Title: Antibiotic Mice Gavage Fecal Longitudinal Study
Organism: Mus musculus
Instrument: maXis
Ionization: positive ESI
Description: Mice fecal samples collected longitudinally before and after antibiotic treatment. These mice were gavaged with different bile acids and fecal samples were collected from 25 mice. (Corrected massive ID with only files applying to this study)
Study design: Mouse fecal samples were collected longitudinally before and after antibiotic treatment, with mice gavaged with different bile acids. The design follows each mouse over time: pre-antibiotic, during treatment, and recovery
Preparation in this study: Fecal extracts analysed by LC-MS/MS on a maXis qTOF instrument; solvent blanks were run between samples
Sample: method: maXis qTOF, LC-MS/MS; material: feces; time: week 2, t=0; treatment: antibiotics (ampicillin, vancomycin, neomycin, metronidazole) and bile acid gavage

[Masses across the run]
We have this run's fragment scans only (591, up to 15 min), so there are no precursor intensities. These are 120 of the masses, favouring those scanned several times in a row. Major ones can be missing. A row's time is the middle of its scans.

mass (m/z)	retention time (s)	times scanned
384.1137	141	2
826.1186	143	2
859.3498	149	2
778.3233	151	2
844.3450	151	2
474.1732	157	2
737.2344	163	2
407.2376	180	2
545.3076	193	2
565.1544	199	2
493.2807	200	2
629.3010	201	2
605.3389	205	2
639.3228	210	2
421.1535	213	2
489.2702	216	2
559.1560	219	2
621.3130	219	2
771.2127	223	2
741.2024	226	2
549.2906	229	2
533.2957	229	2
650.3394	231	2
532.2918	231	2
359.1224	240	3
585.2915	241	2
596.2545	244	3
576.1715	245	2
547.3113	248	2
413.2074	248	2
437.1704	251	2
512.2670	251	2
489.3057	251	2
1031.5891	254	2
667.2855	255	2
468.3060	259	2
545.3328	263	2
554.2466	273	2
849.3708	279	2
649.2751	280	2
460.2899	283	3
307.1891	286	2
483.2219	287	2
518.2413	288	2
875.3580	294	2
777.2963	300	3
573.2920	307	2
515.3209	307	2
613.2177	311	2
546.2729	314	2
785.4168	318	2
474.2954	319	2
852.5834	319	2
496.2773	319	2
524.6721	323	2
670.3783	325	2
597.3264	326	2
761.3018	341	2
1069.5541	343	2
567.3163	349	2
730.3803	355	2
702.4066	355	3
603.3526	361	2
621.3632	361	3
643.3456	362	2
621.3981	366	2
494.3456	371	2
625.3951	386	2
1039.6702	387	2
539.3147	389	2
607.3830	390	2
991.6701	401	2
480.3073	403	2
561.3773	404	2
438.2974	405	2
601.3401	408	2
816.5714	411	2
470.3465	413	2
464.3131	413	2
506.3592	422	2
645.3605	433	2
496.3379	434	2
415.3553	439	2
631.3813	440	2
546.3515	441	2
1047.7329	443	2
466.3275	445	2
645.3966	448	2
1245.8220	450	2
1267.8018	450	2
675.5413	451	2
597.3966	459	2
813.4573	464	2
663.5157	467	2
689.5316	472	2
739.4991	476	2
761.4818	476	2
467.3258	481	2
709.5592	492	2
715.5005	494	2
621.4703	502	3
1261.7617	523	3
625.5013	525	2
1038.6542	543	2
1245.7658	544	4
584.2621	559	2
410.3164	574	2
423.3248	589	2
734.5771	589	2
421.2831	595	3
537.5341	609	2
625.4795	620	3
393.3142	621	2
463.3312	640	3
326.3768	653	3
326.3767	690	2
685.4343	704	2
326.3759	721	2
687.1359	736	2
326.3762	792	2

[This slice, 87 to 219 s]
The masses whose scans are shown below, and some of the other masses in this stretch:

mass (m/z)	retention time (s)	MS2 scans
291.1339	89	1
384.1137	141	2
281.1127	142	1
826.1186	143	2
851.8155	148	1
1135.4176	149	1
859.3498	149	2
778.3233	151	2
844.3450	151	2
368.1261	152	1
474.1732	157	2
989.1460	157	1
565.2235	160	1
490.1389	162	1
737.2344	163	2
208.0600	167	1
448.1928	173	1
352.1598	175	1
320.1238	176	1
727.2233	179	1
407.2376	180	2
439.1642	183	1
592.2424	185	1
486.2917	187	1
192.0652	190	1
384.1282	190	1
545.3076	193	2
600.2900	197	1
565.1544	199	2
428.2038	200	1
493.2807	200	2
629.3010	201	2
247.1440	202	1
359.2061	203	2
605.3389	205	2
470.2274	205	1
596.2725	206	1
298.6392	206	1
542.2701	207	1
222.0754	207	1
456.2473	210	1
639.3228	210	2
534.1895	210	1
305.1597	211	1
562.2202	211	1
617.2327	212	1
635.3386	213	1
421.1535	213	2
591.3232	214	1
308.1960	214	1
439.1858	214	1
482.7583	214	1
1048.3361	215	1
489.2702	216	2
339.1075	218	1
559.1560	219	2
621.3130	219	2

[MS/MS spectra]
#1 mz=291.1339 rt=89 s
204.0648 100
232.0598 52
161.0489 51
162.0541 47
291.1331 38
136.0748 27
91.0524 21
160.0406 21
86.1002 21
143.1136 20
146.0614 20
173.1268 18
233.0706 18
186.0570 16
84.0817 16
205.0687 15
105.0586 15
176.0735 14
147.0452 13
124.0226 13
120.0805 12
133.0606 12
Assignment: C15H19N2O4+; most likely C15H18N2O4 as [M+H]+. No structure assigned.

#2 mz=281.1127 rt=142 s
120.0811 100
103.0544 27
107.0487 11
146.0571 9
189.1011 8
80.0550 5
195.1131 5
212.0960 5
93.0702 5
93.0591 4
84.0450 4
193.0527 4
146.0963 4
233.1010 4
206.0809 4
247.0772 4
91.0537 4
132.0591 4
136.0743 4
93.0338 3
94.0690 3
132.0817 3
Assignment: C13H17N2O5+; most likely C13H16N2O5 as [M+H]+. No structure assigned. Likely class: Carboxylic acids and derivatives.
Peak formulas, by exact mass: 195.1131 = C10H15N2O2+ (loss of C3H2O3) | 146.0963 = C10H12N+ (loss of C3H5NO5) | 120.0811 = C8H10N+ (loss of C5H7NO5) | 107.0487 = C7H7O+ (loss of C6H10N2O4) | 103.0544 = C8H7+ (loss of C5H10N2O5) | 93.0702 = C7H9+ (loss of C6H8N2O5) | 84.0450 = C4H6NO+ (loss of C9H11NO4)
Chance of each structure for C13H16N2O5 [M+H]+: H-phe-asp-oh, NC(Cc1ccccc1)C(=O)NC(CC(=O)O)C(=O)O 23% | Asp-Phe, NC(CC(=O)O)C(=O)NC(Cc1ccccc1)C(=O)O 4% | CC(NC(=O)NC(Cc1ccccc1)C(=O)O)C(=O)O (in silico) 3% | something else 70%

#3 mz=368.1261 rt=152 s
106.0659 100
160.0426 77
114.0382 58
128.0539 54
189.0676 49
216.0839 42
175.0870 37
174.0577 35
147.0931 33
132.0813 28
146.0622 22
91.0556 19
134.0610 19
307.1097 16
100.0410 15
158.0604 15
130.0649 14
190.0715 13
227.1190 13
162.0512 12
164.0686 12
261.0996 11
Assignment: C16H22N3O5S+; most likely C16H21N3O5S as [M+H]+. No structure assigned. This scan alone may not settle the call.
Peak formulas, by exact mass: 307.1097 = C15H19N2O3S+ (loss of CH3NO2) | 261.0996 = C14H15NO4+• | 216.0839 = C13H14NS+ (loss of C3H8N2O5) | 175.0870 = C10H11N2O+ (loss of C6H11NO4S) | 174.0577 = C7H12NO2S+ (loss of C9H10N2O3) | 162.0512 = C4H8N3O4+ | 160.0426 = C6H10NO2S+ | 158.0604 = C10H8NO+ | 132.0813 = C9H10N+ | 130.0649 = C9H8N+ | 106.0659 = C7H8N+
Chance of each structure for C16H21N3O5S [M+H]+: CC1(C)SC(C(NC(=O)C(N)c2ccccc2)C(=O)O)NC1C(=O)O 39% | something else 61%

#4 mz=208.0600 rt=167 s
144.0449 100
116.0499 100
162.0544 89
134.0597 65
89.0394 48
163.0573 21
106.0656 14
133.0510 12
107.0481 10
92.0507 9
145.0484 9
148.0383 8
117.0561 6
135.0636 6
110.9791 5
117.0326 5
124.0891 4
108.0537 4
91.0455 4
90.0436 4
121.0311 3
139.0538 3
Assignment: C10H10NO4+; most likely C10H9NO4 as [M+H]+. No structure assigned. Likely class: Indoles and derivatives.
Peak formulas, by exact mass: 162.0544 = C9H8NO2+ (loss of CH2O2) | 148.0383 = C8H6NO2+ (loss of C2H4O2) | 144.0449 = C9H6NO+ (loss of CH2O2 + H2O) | 134.0597 = C8H8NO+ (loss of C2H2O3) | 117.0326 = C8H5O+ (loss of C2H5NO3) | 116.0499 = C8H6N+ (loss of C2H4O4) | 107.0481 = C7H7O+ (loss of C3H3NO3) | 106.0656 = C7H8N+ (loss of C3H2O4) | 89.0394 = C7H5+ (loss of C3H5NO4)
Chance of each structure for C10H9NO4 [M+H]+: 2-(7-hydroxy-2-oxo-1,3-dihydroindol-3-yl)acetic acid, O=C(O)CC1C(=O)Nc2c(O)cccc21 14% | 2-(6-hydroxy-2-oxo-1,3-dihydroindol-3-yl)acetic acid, O=C(O)CC1C(=O)Nc2cc(O)ccc21 5% | 2-(5-hydroxy-2-oxo-1,3-dihydroindol-3-yl)acetic acid, O=C(O)CC1C(=O)Nc2ccc(O)cc21 (in silico) 3% | something else 78%

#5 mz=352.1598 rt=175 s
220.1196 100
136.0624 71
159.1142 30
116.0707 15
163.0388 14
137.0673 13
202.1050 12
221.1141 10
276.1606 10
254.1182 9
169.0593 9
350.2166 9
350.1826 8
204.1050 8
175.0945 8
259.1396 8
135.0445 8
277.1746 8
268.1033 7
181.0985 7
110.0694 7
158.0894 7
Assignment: By mass alone: 116.0707 C5H10NO2+.

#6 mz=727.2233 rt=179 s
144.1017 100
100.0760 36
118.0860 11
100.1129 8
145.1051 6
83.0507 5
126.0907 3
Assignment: By mass alone: 144.1017 C7H14NO2+, 118.0860 C5H12NO2+, 100.0760 C5H10NO+.

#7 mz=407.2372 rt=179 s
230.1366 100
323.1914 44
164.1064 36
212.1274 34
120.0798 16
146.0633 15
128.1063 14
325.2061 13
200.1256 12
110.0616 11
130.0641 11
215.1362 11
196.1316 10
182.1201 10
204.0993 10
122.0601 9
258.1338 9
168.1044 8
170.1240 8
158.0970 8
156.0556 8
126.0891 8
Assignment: By mass alone: 156.0556 C9H6N3+, 122.0601 C7H8NO+.

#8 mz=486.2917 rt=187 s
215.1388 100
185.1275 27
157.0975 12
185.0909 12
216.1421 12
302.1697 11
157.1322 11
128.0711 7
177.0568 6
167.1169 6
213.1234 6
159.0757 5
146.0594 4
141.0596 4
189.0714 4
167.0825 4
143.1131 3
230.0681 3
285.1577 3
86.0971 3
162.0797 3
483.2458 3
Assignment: C22H40N5O7+; most likely C22H39N5O7 as [M+H]+. No structure assigned. This scan alone may not settle the call.
Peak formulas, by exact mass: 302.1697 = C13H24N3O5+ (loss of C9H16N2O2) | 215.1388 = C10H19N2O3+ | 213.1234 = C10H17N2O3+ | 185.1275 = C9H17N2O2+ | 185.0909 = C6H11N5O2+• | 167.1169 = C9H15N2O+ | 159.0757 = C6H11N2O3+ | 157.0975 = C7H13N2O2+ | 146.0594 = C9H8NO+ | 128.0711 = C6H10NO2+
Chance of each structure for C22H39N5O7 [M+H]+: CC(C)CC(N)C(=O)NC(C)C(=O)NC(CO)C(=O)N1CCCC1C(=O)NC(C(=O)O)C(C)C (in silico) 7% | CC(C)CC(NC(=O)C(C)N)C(=O)NC(CO)C(=O)N1CCCC1C(=O)NC(C(=O)O)C(C)C (in silico) 3% | something else 90%

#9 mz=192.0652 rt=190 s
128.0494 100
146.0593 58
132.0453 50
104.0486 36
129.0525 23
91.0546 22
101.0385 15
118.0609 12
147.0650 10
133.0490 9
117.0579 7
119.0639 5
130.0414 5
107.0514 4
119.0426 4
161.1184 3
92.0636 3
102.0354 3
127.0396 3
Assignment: Likely (2-oxo-2,3-dihydro-1H-indol-3-yl)acetic acid, O=C(O)CC1C(O)=Nc2ccccc21 (C10H9NO3, [M+H]+). Likely class: Indoles and derivatives.
Peak formulas, by exact mass: 146.0593 = C9H8NO+ (loss of CH2O2) | 132.0453 = C8H6NO+ (loss of C2H4O2) | 128.0494 = C9H6N+ (loss of CH2O2 + H2O) | 104.0486 = C7H6N+ (loss of C3H4O3) | 101.0385 = C8H5+ (loss of C2H5NO3) | 91.0546 = C7H7+ benzyl/tropylium
Chance of each structure for C10H9NO3 [M+H]+: (2-oxo-2,3-dihydro-1H-indol-3-yl)acetic acid, O=C(O)CC1C(O)=Nc2ccccc21 85% | something else 15%

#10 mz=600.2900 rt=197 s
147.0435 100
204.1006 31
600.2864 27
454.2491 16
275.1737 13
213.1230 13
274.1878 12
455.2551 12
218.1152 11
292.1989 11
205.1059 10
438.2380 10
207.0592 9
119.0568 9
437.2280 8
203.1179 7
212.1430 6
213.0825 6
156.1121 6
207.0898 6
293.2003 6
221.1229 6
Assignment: C31H42N3O9+; most likely C31H41N3O9 as [M+H]+. No structure assigned.
Peak formulas, by exact mass: 600.2864 = C31H42N3O9+ (precursor) | 455.2551 = C26H35N2O5+ (loss of C5H7NO4) | 454.2491 = C29H32N3O2+ | 438.2380 = C25H32N3O4+ (loss of C6H10O5) | 437.2280 = C22H33N2O7+ (loss of C9H9NO2) | 293.2003 = C20H25N2+ | 213.1230 = C10H17N2O3+ | 212.1430 = C15H18N+ | 203.1179 = C12H15N2O+ | 156.1121 = C7H14N3O+ | 147.0435 = C9H7O2+
Chance of each structure for C31H41N3O9 [M+H]+: O=C1CC(c2ccc(OC3OC(CO)C(O)C(O)C3O)cc2)NCCCCN(C(=O)C=Cc2ccc(O)cc2)CCCN1 (in silico) 10% | NCCCNCCCC(C(=O)C=Cc1ccc(O)cc1)N(C(=O)C=Cc1ccc(O)cc1)C1OC(CO)C(O)C(O)C1O 5% | O=C1CC(c2ccc(OC3OC(CO)C(O)C(O)C3O)cc2)NCCCN(C(=O)C=Cc2ccc(O)cc2)CCCCN1 (in silico) 4% | O=C(C=Cc1ccc(O)cc1)NCCCCNCCCNC(=O)C=Cc1ccc(OC2OC(CO)C(O)C(O)C2O)cc1 (in silico) 4% | something else 77%

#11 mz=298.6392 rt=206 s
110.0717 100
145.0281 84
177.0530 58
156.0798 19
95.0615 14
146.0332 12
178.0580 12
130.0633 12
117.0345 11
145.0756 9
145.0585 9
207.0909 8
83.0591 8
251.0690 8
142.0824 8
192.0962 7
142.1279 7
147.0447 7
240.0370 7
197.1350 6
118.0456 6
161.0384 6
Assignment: Unknown.

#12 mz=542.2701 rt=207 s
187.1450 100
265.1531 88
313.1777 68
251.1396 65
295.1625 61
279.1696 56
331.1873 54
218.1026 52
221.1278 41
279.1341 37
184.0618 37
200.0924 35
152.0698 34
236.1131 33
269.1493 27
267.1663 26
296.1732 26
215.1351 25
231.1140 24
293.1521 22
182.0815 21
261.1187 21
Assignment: C25H40N3O10+; most likely C25H39N3O10 as [M+H]+. No structure assigned.
Peak formulas, by exact mass: 331.1873 = C15H27N2O6+ | 313.1777 = C18H23N3O2+• | 296.1732 = C15H24N2O4+• | 293.1521 = C18H19N3O+• | 279.1696 = C15H23N2O3+ | 279.1341 = C14H19N2O4+ | 269.1493 = C13H21N2O4+ | 251.1396 = C13H19N2O3+ | 236.1131 = C9H18NO6+ | 221.1278 = C12H17N2O2+ | 218.1026 = C9H16NO5+ | 200.0924 = C9H14NO4+ | 182.0815 = C9H12NO3+ | 152.0698 = C8H10NO2+
Chance of each structure for C25H39N3O10 [M+H]+: CC(C)CC(NC(=O)C(NCC(=O)C(O)C(O)C(O)CO)C(C)O)C(=O)NC(Cc1ccccc1)C(=O)O (in silico) 18% | CCC(C)C(NC(=O)C(NCC(=O)C(O)C(O)C(O)CO)C(C)O)C(=O)NC(Cc1ccccc1)C(=O)O (in silico) 3% | something else 79%

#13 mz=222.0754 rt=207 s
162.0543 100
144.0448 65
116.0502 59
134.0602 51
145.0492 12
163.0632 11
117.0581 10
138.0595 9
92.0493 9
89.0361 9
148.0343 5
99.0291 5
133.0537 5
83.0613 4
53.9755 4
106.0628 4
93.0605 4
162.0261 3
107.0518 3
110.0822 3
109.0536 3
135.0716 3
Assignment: C11H12NO4+; most likely C11H11NO4 as [M+H]+. No structure assigned.
Peak formulas, by exact mass: 163.0632 = C9H9NO2+• | 162.0543 = C9H8NO2+ (loss of C2H4O2) | 144.0448 = C9H6NO+ (loss of C2H6O3) | 134.0602 = C8H8NO+ (loss of C3H4O3) | 116.0502 = C8H6N+ (loss of C3H6O4) | 92.0493 = C6H6N+ (loss of C5H6O4)
Chance of each structure for C11H11NO4 [M+H]+: 3,5-dihydroxy-3-(2-oxopropyl)-1H-indol-2-one, CC(=O)CC1(O)C(=O)Nc2ccc(O)cc21 22% | Methyl 5-hydroxyoxindole-3-acetate, COC(=O)CC1C(=O)Nc2ccc(O)cc21 16% | (7-hydroxy-2-oxo-3,4-dihydro-1H-quinolin-3-yl) acetate, CC(=O)OC1Cc2ccc(O)cc2NC1=O 3% | something else 59%

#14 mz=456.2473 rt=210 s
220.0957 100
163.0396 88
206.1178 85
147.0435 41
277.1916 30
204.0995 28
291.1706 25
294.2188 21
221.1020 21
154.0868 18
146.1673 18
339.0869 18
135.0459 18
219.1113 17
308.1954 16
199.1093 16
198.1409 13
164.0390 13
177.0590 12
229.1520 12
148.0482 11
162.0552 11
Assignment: Tentative composition C25H34N3O5+.
Peak formulas, by exact mass: 308.1954 = C16H26N3O3+ (loss of C9H8O2) | 294.2188 = C18H30O3+• | 291.1706 = C16H23N2O3+ (loss of C9H11NO2) | 277.1916 = C16H25N2O2+ (loss of C9H9NO3) | 206.1178 = C12H16NO2+ | 199.1093 = C12H13N3+• | 198.1409 = C15H18+• | 163.0396 = C9H7O3+ | 162.0552 = C9H8NO2+ | 154.0868 = C8H12NO2+ | 147.0435 = C9H7O2+

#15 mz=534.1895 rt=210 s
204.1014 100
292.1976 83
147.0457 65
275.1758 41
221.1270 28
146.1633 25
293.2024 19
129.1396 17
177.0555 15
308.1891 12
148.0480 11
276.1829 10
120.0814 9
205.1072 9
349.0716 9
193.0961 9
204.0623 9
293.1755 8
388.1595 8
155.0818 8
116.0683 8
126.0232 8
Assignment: C25H32N3O8S+; most likely C25H31N3O8S as [M+H]+. No structure assigned.
Peak formulas, by exact mass: 293.1755 = C17H25O4+ | 292.1976 = C17H28N2S+• | 276.1829 = C16H24N2O2+• | 275.1758 = C16H23N2O2+ | 204.1014 = C12H14NO2+ | 193.0961 = C10H13N2O2+ | 155.0818 = C7H11N2O2+ | 120.0814 = C8H10N+
Chance of each structure for C25H31N3O8S [M+H]+: O=C(C=Cc1ccc(O)cc1)NCCCCNCCCNC(=O)C=Cc1ccc(O)c(OS(=O)(=O)O)c1 (in silico) 12% | O=C(C=Cc1ccc(O)cc1)NCCCCNCCCNC(=O)C=Cc1ccc(OS(=O)(=O)O)c(O)c1 (in silico) 5% | something else 83%

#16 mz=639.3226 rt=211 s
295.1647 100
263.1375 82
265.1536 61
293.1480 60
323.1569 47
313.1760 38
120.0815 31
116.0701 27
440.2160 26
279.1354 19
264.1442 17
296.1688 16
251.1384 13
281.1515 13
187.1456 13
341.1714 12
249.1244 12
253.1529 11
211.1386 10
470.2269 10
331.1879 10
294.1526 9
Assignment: Tentative composition C30H47N4O11+.
Peak formulas, by exact mass: 470.2269 = C22H34N2O9+• | 440.2160 = C21H32N2O8+• | 341.1714 = C16H25N2O6+ | 331.1879 = C18H25N3O3+• | 323.1569 = C11H23N4O7+ | 313.1760 = C15H25N2O5+ | 295.1647 = C15H23N2O4+ | 281.1515 = C17H19N3O+• | 279.1354 = C17H17N3O+• | 265.1536 = C14H21N2O3+ | 264.1442 = C11H22NO6+ | 251.1384 = C13H19N2O3+ | 120.0815 = C8H10N+ | 116.0701 = C5H10NO2+
Chance of each structure for C30H46N4O11 [M+H]+: CC(C)CC(NC(=O)C(NCC(=O)C(O)C(O)C(O)CO)C(C)O)C(=O)NC(Cc1ccccc1)C(=O)N1CCCC1C(=O)O (in silico) 14% | something else 86%

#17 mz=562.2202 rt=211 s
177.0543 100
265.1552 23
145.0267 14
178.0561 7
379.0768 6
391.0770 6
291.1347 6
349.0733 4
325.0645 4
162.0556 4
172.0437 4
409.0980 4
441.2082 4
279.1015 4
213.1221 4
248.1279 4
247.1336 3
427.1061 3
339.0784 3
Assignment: C27H36N3O8S+; most likely C27H35N3O8S as [M+H]+. No structure assigned. Likely class: Cinnamic acids and derivatives.
Peak formulas, by exact mass: 349.0733 = C17H17O6S+ | 325.0645 = C17H13N2O3S+ | 291.1347 = C15H19N2O4+ | 265.1552 = C14H21N2O3+ | 177.0543 = C10H9O3+ | 162.0556 = C9H8NO2+
Chance of each structure for C27H35N3O8S [M+H]+: COc1cc(C=CC(=O)NCCCCNC(=O)CC(SCC(N)C(=O)O)c2ccc(O)c(OC)c2)ccc1O (in silico) 17% | something else 83%

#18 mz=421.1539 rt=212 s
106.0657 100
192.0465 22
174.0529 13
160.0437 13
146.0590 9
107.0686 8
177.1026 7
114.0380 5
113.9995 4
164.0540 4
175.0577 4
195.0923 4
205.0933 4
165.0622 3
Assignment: [M+H]+ of C19H24N4O5S; a weak lead is CC(N)C(=O)NC(C(=O)NC1C(=O)N2C1SC(C)(C)C2C(=O)O)c1ccccc1 or something close to it. Likely class: Peptidomimetics.
Peak formulas, by exact mass: 192.0465 = C8H8N4S+• | 177.1026 = C10H13N2O+ | 114.0380 = C5H8NS+ | 106.0657 = C7H8N+

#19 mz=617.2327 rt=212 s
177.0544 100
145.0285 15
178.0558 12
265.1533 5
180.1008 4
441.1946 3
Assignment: C30H37N2O12+; most likely C30H36N2O12 as [M+H]+. No structure assigned.
Peak formulas, by exact mass: 177.0544 = C10H9O3+ | 145.0285 = C9H5O2+
Chance of each structure for C30H36N2O12 [M+H]+: COc1cc(C=CC(=O)NCCCCNC(=O)C=Cc2ccc(OC3OC(C(=O)O)C(O)C(O)C3O)c(OC)c2)ccc1O (in silico) 20% | something else 80%

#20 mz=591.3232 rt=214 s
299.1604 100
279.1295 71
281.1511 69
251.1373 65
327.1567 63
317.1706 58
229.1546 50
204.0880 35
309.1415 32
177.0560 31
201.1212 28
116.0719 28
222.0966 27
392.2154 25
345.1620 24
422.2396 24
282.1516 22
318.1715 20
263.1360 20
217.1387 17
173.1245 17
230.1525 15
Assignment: C26H47N4O11+; most likely C26H46N4O11 as [M+H]+. No structure assigned.
Peak formulas, by exact mass: 422.2396 = C19H36NO9+ (loss of C7H11N3O2) | 345.1620 = C10H25N4O9+ | 317.1706 = C14H25N2O6+ | 299.1604 = C14H23N2O5+ | 281.1511 = C17H19N3O+• | 279.1295 = C9H19N4O6+ | 230.1525 = C13H18N4+• | 229.1546 = C11H21N2O3+ | 222.0966 = C8H16NO6+

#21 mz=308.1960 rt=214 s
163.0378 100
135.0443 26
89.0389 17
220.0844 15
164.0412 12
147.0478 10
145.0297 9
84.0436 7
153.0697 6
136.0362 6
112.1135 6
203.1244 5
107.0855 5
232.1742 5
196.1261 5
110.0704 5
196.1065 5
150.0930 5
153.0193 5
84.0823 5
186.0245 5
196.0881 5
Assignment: C16H26N3O3+; most likely C16H25N3O3 as [M+H]+. No structure assigned.
Peak formulas, by exact mass: 220.0844 = C11H12N2O3+• | 163.0378 = C7H5N3O2+• | 153.0697 = C12H9+ | 135.0443 = C8H7O2+ (loss of C8H19N3O) | 110.0704 = C5H8N3+ (loss of C11H18O3) | 107.0855 = C8H11+ | 89.0389 = C7H5+ | 84.0436 = C4H6NO+
Chance of each structure for C16H25N3O3 [M+H]+: N-caffeoylspermidine, NCCCCNCCCNC(=O)C=Cc1ccc(O)c(O)c1 25% | NCCCNCCCCNC(=O)C=Cc1ccc(O)c(O)c1 (in silico) 8% | something else 67%

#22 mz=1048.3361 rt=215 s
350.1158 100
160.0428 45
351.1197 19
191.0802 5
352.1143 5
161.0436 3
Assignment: [M+H]+ of C48H57N9O12S3; a weak lead is CC1(C)SC(C(NC(=O)C(N)c2ccccc2)C(=O)NC(C(=O)NC(C(=O)NC(C(=O)NC2C(=O)N3C2SC(C)(C)C3C(=O)O)c2ccccc2)C2NC(C(=O)O)C(C)(C)S2)c2ccccc2)NC1C(=O)O or something close to it.
Peak formulas, by exact mass: 160.0428 = C6H10NO2S+

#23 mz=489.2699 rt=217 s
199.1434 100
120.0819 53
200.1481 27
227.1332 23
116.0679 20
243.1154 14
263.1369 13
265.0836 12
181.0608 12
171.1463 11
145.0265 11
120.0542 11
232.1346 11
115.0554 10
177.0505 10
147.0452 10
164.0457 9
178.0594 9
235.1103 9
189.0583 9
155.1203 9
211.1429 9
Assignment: Tentative composition C25H37N4O6+.

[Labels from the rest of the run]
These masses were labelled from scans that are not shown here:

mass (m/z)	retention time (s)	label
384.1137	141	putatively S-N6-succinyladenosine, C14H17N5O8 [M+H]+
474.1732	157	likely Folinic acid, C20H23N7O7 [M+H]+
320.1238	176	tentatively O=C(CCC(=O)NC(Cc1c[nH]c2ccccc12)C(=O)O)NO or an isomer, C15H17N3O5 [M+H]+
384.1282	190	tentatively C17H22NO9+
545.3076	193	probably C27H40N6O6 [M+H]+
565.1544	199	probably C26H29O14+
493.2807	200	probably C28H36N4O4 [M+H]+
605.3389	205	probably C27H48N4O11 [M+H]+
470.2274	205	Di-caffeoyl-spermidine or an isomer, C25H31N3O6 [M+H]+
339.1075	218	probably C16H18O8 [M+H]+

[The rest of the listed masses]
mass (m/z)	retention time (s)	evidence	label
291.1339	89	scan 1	probably C15H18N2O4 [M+H]+
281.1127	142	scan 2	probably C13H16N2O5 [M+H]+
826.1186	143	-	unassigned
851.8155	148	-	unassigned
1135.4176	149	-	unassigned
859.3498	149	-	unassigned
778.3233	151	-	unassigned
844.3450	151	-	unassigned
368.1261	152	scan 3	probably C16H21N3O5S [M+H]+
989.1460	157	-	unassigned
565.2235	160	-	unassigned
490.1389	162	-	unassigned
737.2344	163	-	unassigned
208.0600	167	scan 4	probably C10H9NO4 [M+H]+
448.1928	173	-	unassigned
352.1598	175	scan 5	unassigned
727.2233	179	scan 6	unassigned
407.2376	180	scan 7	unassigned
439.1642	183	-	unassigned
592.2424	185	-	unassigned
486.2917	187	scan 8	probably C22H39N5O7 [M+H]+
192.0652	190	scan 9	likely (2-oxo-2,3-dihydro-1H-indol-3-yl)acetic acid, C10H9NO3 [M+H]+
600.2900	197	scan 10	probably C31H41N3O9 [M+H]+
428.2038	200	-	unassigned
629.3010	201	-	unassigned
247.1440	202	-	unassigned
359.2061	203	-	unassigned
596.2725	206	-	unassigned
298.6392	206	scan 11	unassigned
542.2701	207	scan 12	probably C25H39N3O10 [M+H]+
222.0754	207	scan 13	probably C11H11NO4 [M+H]+
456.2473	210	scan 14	tentatively C25H34N3O5+
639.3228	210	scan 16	tentatively C30H47N4O11+
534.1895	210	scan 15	probably C25H31N3O8S [M+H]+
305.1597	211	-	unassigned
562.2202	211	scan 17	probably C27H35N3O8S [M+H]+
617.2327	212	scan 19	probably C30H36N2O12 [M+H]+
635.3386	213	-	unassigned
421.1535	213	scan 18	tentatively CC(N)C(=O)NC(C(=O)NC1C(=O)N2C1SC(C)(C)C2C(=O)O)c1ccccc1 or an isomer, C19H24N4O5S [M+H]+
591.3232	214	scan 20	probably C26H46N4O11 [M+H]+
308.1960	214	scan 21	probably C16H25N3O3 [M+H]+
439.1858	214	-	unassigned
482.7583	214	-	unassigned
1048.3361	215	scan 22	tentatively CC1(C)SC(C(NC(=O)C(N)c2ccccc2)C(=O)NC(C(=O)NC(C(=O)NC(C(=O)NC2C(=O)N3C2SC(C)(C)C3C(=O)O)c2ccccc2)C2NC(C(=O)O)C(C)(C)S2)c2ccccc2)NC1C(=O)O or an isomer, C48H57N9O12S3 [M+H]+
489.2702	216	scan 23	tentatively C25H37N4O6+
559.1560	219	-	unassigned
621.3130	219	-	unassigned